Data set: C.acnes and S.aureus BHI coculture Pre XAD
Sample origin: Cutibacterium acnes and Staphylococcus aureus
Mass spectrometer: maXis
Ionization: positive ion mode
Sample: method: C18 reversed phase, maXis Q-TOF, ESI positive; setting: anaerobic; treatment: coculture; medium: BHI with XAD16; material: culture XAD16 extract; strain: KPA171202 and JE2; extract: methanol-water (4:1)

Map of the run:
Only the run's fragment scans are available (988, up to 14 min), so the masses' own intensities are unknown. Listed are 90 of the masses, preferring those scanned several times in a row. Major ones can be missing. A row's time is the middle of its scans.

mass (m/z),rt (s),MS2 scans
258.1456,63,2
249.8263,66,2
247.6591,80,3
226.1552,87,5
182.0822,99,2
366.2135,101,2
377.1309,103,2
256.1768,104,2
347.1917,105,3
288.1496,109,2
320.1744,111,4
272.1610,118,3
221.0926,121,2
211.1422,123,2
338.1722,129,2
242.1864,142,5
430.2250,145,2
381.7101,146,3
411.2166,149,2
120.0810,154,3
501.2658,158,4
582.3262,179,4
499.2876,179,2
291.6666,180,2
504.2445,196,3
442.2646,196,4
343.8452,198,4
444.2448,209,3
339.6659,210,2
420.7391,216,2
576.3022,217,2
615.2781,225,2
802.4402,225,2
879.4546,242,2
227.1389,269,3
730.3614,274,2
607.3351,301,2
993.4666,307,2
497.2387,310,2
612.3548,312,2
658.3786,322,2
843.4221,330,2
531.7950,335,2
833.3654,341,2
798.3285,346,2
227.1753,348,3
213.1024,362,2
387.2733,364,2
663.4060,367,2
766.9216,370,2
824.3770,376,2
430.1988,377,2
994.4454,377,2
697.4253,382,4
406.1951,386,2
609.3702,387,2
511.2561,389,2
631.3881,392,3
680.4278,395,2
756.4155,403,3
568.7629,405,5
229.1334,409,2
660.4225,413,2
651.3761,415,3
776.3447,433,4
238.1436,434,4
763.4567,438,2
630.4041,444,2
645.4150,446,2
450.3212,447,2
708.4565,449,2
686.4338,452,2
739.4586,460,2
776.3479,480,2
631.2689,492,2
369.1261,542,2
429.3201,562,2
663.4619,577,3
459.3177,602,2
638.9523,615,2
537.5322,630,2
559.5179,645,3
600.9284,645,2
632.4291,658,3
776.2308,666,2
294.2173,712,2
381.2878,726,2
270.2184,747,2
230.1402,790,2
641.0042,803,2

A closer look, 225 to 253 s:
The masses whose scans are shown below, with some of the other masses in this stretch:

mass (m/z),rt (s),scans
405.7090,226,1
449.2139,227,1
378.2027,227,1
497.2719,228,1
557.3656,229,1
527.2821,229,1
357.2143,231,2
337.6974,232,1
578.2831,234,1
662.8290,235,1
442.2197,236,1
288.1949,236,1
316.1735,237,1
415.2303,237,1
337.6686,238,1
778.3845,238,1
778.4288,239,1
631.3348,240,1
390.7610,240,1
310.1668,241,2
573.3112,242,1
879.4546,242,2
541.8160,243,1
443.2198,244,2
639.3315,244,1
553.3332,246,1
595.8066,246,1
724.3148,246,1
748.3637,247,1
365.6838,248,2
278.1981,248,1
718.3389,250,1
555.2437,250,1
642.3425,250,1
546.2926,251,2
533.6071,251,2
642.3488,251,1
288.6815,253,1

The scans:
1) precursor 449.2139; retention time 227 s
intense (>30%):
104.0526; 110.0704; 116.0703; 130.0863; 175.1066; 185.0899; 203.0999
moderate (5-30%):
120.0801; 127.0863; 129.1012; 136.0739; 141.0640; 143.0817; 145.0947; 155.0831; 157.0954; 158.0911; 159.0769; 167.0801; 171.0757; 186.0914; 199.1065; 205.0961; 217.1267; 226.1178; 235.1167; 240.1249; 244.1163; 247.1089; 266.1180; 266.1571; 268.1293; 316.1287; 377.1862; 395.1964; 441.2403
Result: Fragments with one fitting formula: 171.0757 C7H11N2O3+, 143.0817 C6H11N2O2+, 130.0863 C6H12NO2+, 120.0801 C8H10N+, 116.0703 C5H10NO2+.

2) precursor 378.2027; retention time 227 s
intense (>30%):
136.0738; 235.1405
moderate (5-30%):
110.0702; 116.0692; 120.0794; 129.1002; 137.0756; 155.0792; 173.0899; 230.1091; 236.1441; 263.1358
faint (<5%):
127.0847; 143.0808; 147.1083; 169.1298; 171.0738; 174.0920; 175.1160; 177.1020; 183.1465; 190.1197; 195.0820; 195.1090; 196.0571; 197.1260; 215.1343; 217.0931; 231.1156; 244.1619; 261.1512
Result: Ion C19H28N3O5+, likely [M+H]+ of C19H27N3O5; structure open. A better scan would help confirm this.
Assigned peaks: 230.1091 = C18H14+•

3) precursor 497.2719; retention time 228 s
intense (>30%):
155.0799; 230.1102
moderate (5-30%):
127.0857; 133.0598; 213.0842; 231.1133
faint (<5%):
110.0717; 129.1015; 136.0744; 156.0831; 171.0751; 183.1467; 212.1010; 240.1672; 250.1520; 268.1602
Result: Tentatively CCC(C)C(NC(=O)C1CCCN1C(=O)CN)C(=O)N1CCCC1C(=O)NC(CC(N)=O)C(=O)O or a related isomer (C22H36N6O7, [M+H]+). Class: Polypeptides.
Assigned peaks: 127.0857 = C6H11N2O+; 155.0799 = C5H9N5O+•; 240.1672 = C7H22N5O4+

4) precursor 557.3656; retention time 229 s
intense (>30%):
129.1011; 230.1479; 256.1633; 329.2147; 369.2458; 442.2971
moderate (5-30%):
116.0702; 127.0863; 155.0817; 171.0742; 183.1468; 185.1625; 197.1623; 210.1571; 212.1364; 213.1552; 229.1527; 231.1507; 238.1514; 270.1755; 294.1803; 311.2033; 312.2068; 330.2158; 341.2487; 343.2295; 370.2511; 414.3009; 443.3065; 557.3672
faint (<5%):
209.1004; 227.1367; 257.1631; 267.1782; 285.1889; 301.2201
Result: Tentatively CCC(C)C(NC(=O)C(NC(=O)C(CCCCN)NC(=O)C(N)C(C)O)C(C)C)C(=O)N1CCCC1C(=O)O or a related isomer (C26H48N6O7, [M+H]+).
Chance of each structure for C26H48N6O7 [M+H]+: CCC(C)C(NC(=O)C(NC(=O)C(CCCCN)NC(=O)C(N)C(C)O)C(C)C)C(=O)N1CCCC1C(=O)O, p=37%; none of these, p=63%
Assigned peaks: 116.0702 = C5H10NO2+; 127.0863 = C6H11N2O+; 155.0817 = C7H11N2O2+; 210.1571 = C6H20N5O3+; 212.1364 = C5H18N5O4+; 238.1514 = C7H20N5O4+; 256.1633 = C10H20N6O2+•; 267.1782 = C8H23N6O4+; 285.1889 = C8H25N6O5+; 294.1803 = C15H24N3O3+; 311.2033 = C10H27N6O5+; 329.2147 = C10H29N6O6+; 343.2295 = C11H31N6O6+; 369.2458 = C13H33N6O6+; 414.3009 = C24H38N4O2+•; 557.3672 = C26H49N6O7+ precursor

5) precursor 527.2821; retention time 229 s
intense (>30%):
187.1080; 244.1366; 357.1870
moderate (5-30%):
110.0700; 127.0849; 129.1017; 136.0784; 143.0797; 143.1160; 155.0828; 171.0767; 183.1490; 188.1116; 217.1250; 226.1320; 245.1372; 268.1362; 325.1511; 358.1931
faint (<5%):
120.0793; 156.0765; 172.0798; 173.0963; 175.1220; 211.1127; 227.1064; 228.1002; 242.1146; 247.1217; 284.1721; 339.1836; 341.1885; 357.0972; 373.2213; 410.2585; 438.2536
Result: Ion C23H39N6O8+, likely [M+H]+ of C23H38N6O8; structure open. A better scan would help confirm this.
Assigned peaks: 129.1017 = C6H13N2O+; 171.0767 = C7H11N2O3+; 183.1490 = C10H19N2O+; 187.1080 = C8H15N2O3+; 247.1217 = C17H15N2+; 325.1511 = C14H21N4O5+; 357.1870 = C14H25N6O5+; 438.2536 = C17H36N5O8+ (loss of C6H3N)

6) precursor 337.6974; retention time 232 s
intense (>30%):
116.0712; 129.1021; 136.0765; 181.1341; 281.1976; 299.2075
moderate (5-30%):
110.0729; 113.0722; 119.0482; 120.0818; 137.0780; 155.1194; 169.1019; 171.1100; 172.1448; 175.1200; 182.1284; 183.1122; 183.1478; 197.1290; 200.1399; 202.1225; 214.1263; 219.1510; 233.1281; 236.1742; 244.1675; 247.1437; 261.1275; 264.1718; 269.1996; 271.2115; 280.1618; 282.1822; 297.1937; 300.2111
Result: Fragments with one fitting formula: 116.0712 C5H10NO2+.

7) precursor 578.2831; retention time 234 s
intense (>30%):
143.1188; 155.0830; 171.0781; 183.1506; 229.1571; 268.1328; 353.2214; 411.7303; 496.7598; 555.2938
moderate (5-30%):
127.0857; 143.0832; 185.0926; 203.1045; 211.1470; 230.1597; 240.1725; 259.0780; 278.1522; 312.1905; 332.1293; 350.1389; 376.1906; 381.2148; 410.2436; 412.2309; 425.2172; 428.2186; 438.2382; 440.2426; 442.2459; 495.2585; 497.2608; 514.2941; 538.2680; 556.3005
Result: Ion C24H44N5O9S+, likely [M+H]+ of C24H43N5O9S; structure open. A better scan would help confirm this.
Assigned peaks: 127.0857 = C6H11N2O+; 143.1188 = C7H15N2O+; 171.0781 = C10H9N3+•; 185.0926 = C8H13N2O3+; 211.1470 = C16H19+; 229.1571 = C14H19N3+•; 278.1522 = C11H24N3O3S+; 332.1293 = C15H24O6S+•; 350.1389 = C13H24N3O6S+; 376.1906 = C16H30N3O5S+; 410.2436 = C16H36N5O5S+; 438.2382 = C17H36N5O6S+; 440.2426 = C18H38N3O7S+; 497.2608 = C23H37N4O8+; 538.2680 = C22H42N4O9S+•

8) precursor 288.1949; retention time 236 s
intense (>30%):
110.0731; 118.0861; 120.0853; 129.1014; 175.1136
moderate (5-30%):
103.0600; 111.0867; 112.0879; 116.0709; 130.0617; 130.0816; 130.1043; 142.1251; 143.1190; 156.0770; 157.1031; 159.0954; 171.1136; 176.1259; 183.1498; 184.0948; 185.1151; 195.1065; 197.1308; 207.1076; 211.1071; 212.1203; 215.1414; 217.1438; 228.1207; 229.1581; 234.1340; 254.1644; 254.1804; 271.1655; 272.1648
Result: Best ion formula, uncertain: C18H26NO2+. Some main peaks are unassigned, so the spectrum may be mixed.

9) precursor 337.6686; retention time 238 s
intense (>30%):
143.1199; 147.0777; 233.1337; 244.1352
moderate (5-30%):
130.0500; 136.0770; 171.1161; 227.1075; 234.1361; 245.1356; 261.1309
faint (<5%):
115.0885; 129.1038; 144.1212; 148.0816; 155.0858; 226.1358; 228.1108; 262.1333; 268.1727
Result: Fragments with one fitting formula: 130.0500 C5H8NO3+.

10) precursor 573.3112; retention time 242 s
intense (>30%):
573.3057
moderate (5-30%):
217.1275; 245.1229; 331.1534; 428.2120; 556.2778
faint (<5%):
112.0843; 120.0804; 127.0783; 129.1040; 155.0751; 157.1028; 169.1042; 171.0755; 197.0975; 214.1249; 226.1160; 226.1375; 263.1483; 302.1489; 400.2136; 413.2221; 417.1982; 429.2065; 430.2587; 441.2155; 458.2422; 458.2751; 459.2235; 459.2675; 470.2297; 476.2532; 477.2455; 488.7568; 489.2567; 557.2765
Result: Fragments with one fitting formula: 171.0755 C7H11N2O3+, 120.0804 C8H10N+. Often a marker: 120.0804 (phenylalanine immonium); isomers are possible.

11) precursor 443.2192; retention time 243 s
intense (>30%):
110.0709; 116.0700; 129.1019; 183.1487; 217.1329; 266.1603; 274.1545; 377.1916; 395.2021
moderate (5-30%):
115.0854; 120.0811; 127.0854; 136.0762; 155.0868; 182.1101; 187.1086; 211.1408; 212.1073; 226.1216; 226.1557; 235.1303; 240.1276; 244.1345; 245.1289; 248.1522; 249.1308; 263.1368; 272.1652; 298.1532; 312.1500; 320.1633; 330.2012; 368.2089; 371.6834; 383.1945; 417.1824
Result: Fragments with one fitting formula: 136.0762 C8H10NO+, 120.0811 C8H10N+, 116.0700 C5H10NO2+, 110.0709 C5H8N3+. Often a marker: 136.0762 (tyrosine immonium), 120.0811 (phenylalanine immonium), 110.0709 (histidine immonium); isomers are possible.

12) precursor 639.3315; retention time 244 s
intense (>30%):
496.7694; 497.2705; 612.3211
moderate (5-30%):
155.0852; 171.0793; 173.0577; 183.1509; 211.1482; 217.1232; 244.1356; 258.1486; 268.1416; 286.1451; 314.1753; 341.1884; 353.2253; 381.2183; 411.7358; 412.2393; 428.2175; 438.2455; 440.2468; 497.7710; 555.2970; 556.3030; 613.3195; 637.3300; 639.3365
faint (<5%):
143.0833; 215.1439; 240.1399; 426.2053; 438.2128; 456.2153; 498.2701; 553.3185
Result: Precursor loses HCN to 612.3211. Fragments with one fitting formula: 155.0852 C12H11+.

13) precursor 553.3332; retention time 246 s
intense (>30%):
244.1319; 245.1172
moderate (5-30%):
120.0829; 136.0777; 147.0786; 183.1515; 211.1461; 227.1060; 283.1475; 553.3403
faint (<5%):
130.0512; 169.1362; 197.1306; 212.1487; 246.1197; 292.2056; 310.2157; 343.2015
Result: Tentatively CC(C)CC(N)C(=O)N1CCCC1C(=O)NC(C(=O)N1CCCC1C(=O)NC(CCC(N)=O)C(=O)O)C(C)C or a related isomer (C26H44N6O7, [M+H]+).
Assigned peaks: 147.0786 = C8H9N3+•; 227.1060 = C15H15O2+; 245.1172 = C15H17O3+; 283.1475 = C22H19+; 553.3403 = C26H45N6O7+ precursor

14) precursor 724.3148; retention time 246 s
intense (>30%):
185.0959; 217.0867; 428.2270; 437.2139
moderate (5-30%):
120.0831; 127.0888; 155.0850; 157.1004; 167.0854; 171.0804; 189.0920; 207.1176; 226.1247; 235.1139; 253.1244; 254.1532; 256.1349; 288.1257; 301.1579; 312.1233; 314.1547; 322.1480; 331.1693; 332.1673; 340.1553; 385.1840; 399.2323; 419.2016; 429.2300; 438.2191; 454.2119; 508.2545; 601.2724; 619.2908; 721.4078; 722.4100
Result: Ion C31H46N7O13+, likely [M+H]+ of C31H45N7O13; structure open. Class: Polypeptides. A better scan would help confirm this.
Chance of each structure for C31H45N7O13 [M+H]+: CC(NC(=O)C(CCC(=O)O)NC(=O)C(N)CO)C(=O)N1CCCC1C(=O)NC(CO)C(=O)NC(Cc1ccccc1)C(=O)NC(CO)C(=O)O (in silico), p=13%; CC(NC(=O)C(CO)NC(=O)C(N)CCC(=O)O)C(=O)N1CCCC1C(=O)NC(CO)C(=O)NC(Cc1ccccc1)C(=O)NC(CO)C(=O)O (in silico), p=3%; none of these, p=84%
Assigned peaks: 155.0850 = C12H11+; 157.1004 = C12H13+; 167.0854 = C13H11+; 171.0804 = C12H11O+; 185.0959 = C13H13O+; 189.0920 = C12H13O2+; 207.1176 = C16H15+; 217.0867 = C13H13O3+; 235.1139 = C6H15N6O4+; 253.1244 = C6H17N6O5+; 254.1532 = C17H20NO+; 301.1579 = C22H21O+; 601.2724 = C26H41N4O12+; 619.2908 = C25H43N6O12+

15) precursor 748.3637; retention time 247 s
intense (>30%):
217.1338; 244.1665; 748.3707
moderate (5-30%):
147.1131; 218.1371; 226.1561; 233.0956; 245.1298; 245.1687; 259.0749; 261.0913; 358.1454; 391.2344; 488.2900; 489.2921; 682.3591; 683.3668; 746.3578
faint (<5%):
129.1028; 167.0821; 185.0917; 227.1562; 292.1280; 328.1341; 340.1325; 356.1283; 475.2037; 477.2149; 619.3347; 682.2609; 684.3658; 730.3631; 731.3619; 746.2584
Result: Likely CSCCC(NC(=O)C(N)CCC(=O)O)C(=O)N1CCCC1C(=O)NC(Cc1ccccc1)C(=O)N1CCCC1C(=O)NC(CCCCN)C(=O)O or a close isomer (C35H53N7O9S, [M+H]+).
Assigned peaks: 129.1028 = C6H13N2O+; 147.1131 = C6H15N2O2+; 217.1338 = C13H17N2O+; 244.1665 = C11H22N3O3+; 748.3707 = C35H54N7O9S+ precursor

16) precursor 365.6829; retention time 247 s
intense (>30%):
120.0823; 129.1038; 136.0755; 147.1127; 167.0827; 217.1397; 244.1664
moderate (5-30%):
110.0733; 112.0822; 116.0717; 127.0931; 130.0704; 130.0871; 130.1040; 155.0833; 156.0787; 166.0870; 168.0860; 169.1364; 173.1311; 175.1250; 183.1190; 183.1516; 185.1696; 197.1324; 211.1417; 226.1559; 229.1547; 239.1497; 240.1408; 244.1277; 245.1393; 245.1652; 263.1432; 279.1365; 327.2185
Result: Fragments with one fitting formula: 147.1127 C6H15N2O2+.

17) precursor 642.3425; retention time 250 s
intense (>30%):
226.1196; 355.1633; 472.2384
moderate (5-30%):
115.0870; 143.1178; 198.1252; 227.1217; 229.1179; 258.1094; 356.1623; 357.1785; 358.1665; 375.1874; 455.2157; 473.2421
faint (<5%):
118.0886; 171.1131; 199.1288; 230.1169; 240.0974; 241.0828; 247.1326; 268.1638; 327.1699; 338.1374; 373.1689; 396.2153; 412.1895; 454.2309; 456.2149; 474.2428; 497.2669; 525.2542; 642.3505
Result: Ion C28H48N7O10+, likely [M+H]+ of C28H47N7O10; structure open. Class: Polypeptides.
Chance of each structure for C28H47N7O10 [M+H]+: CCC(C)C(NC(=O)CN)C(=O)N1CCCC1C(=O)NC(CCC(N)=O)C(=O)NC(CCC(=O)O)C(=O)NC(C(=O)O)C(C)C (in silico), p=10%; none of these, p=90%
Assigned peaks: 115.0870 = C5H11N2O+; 143.1178 = C7H15N2O+; 229.1179 = C10H17N2O4+; 355.1633 = C17H25NO7+•; 375.1874 = C15H27N4O7+; 642.3505 = C28H48N7O10+ precursor

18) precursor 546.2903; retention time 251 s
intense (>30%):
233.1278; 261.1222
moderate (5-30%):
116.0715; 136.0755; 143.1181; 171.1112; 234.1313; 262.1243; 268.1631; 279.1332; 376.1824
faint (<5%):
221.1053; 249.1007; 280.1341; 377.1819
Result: Tentatively CC(N)C(=O)NC(C(=O)N1CCCC1C(=O)NC(Cc1ccc(O)cc1)C(=O)N1CCCC1C(=O)O)C(C)C or a related isomer (C27H39N5O7, [M+H]+). Class: Polypeptides.
Assigned peaks: 116.0715 = C5H10NO2+; 136.0755 = C8H10NO+; 143.1181 = C7H15N2O+; 233.1278 = C13H17N2O2+; 279.1332 = C14H19N2O4+; 376.1824 = C14H26N5O7+

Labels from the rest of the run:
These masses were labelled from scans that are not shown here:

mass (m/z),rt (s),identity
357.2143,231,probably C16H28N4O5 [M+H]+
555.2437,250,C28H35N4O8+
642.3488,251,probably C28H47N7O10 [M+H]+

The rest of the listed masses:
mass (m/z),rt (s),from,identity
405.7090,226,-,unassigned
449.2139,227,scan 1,unassigned
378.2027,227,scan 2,probably C19H27N3O5 [M+H]+
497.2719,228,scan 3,"tentatively CCC(C)C(NC(=O)C1CCCN1C(=O)CN)C(=O)N1CCCC1C(=O)NC(CC(N)=O)C(=O)O or an isomer, C22H36N6O7 [M+H]+"
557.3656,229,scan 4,"tentatively CCC(C)C(NC(=O)C(NC(=O)C(CCCCN)NC(=O)C(N)C(C)O)C(C)C)C(=O)N1CCCC1C(=O)O or an isomer, C26H48N6O7 [M+H]+"
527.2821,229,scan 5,probably C23H38N6O8 [M+H]+
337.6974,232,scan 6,unassigned
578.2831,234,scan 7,probably C24H43N5O9S [M+H]+
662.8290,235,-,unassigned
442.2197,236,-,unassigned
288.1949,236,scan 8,tentatively C18H26NO2+ (the spectrum may be mixed)
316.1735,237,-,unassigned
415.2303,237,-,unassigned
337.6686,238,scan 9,unassigned
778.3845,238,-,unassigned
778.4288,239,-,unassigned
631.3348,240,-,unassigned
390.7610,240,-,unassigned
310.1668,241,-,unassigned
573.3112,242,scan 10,unassigned
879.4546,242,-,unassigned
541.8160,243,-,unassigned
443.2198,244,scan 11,unassigned
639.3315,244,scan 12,unassigned
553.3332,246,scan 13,"tentatively CC(C)CC(N)C(=O)N1CCCC1C(=O)NC(C(=O)N1CCCC1C(=O)NC(CCC(N)=O)C(=O)O)C(C)C or an isomer, C26H44N6O7 [M+H]+"
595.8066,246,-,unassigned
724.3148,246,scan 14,probably C31H45N7O13 [M+H]+
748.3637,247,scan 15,"likely CSCCC(NC(=O)C(N)CCC(=O)O)C(=O)N1CCCC1C(=O)NC(Cc1ccccc1)C(=O)N1CCCC1C(=O)NC(CCCCN)C(=O)O or an isomer, C35H53N7O9S [M+H]+"
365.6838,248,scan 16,unassigned
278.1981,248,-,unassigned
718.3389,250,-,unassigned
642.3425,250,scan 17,probably C28H47N7O10 [M+H]+
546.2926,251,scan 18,"tentatively CC(N)C(=O)NC(C(=O)N1CCCC1C(=O)NC(Cc1ccc(O)cc1)C(=O)N1CCCC1C(=O)O)C(C)C or an isomer, C27H39N5O7 [M+H]+"
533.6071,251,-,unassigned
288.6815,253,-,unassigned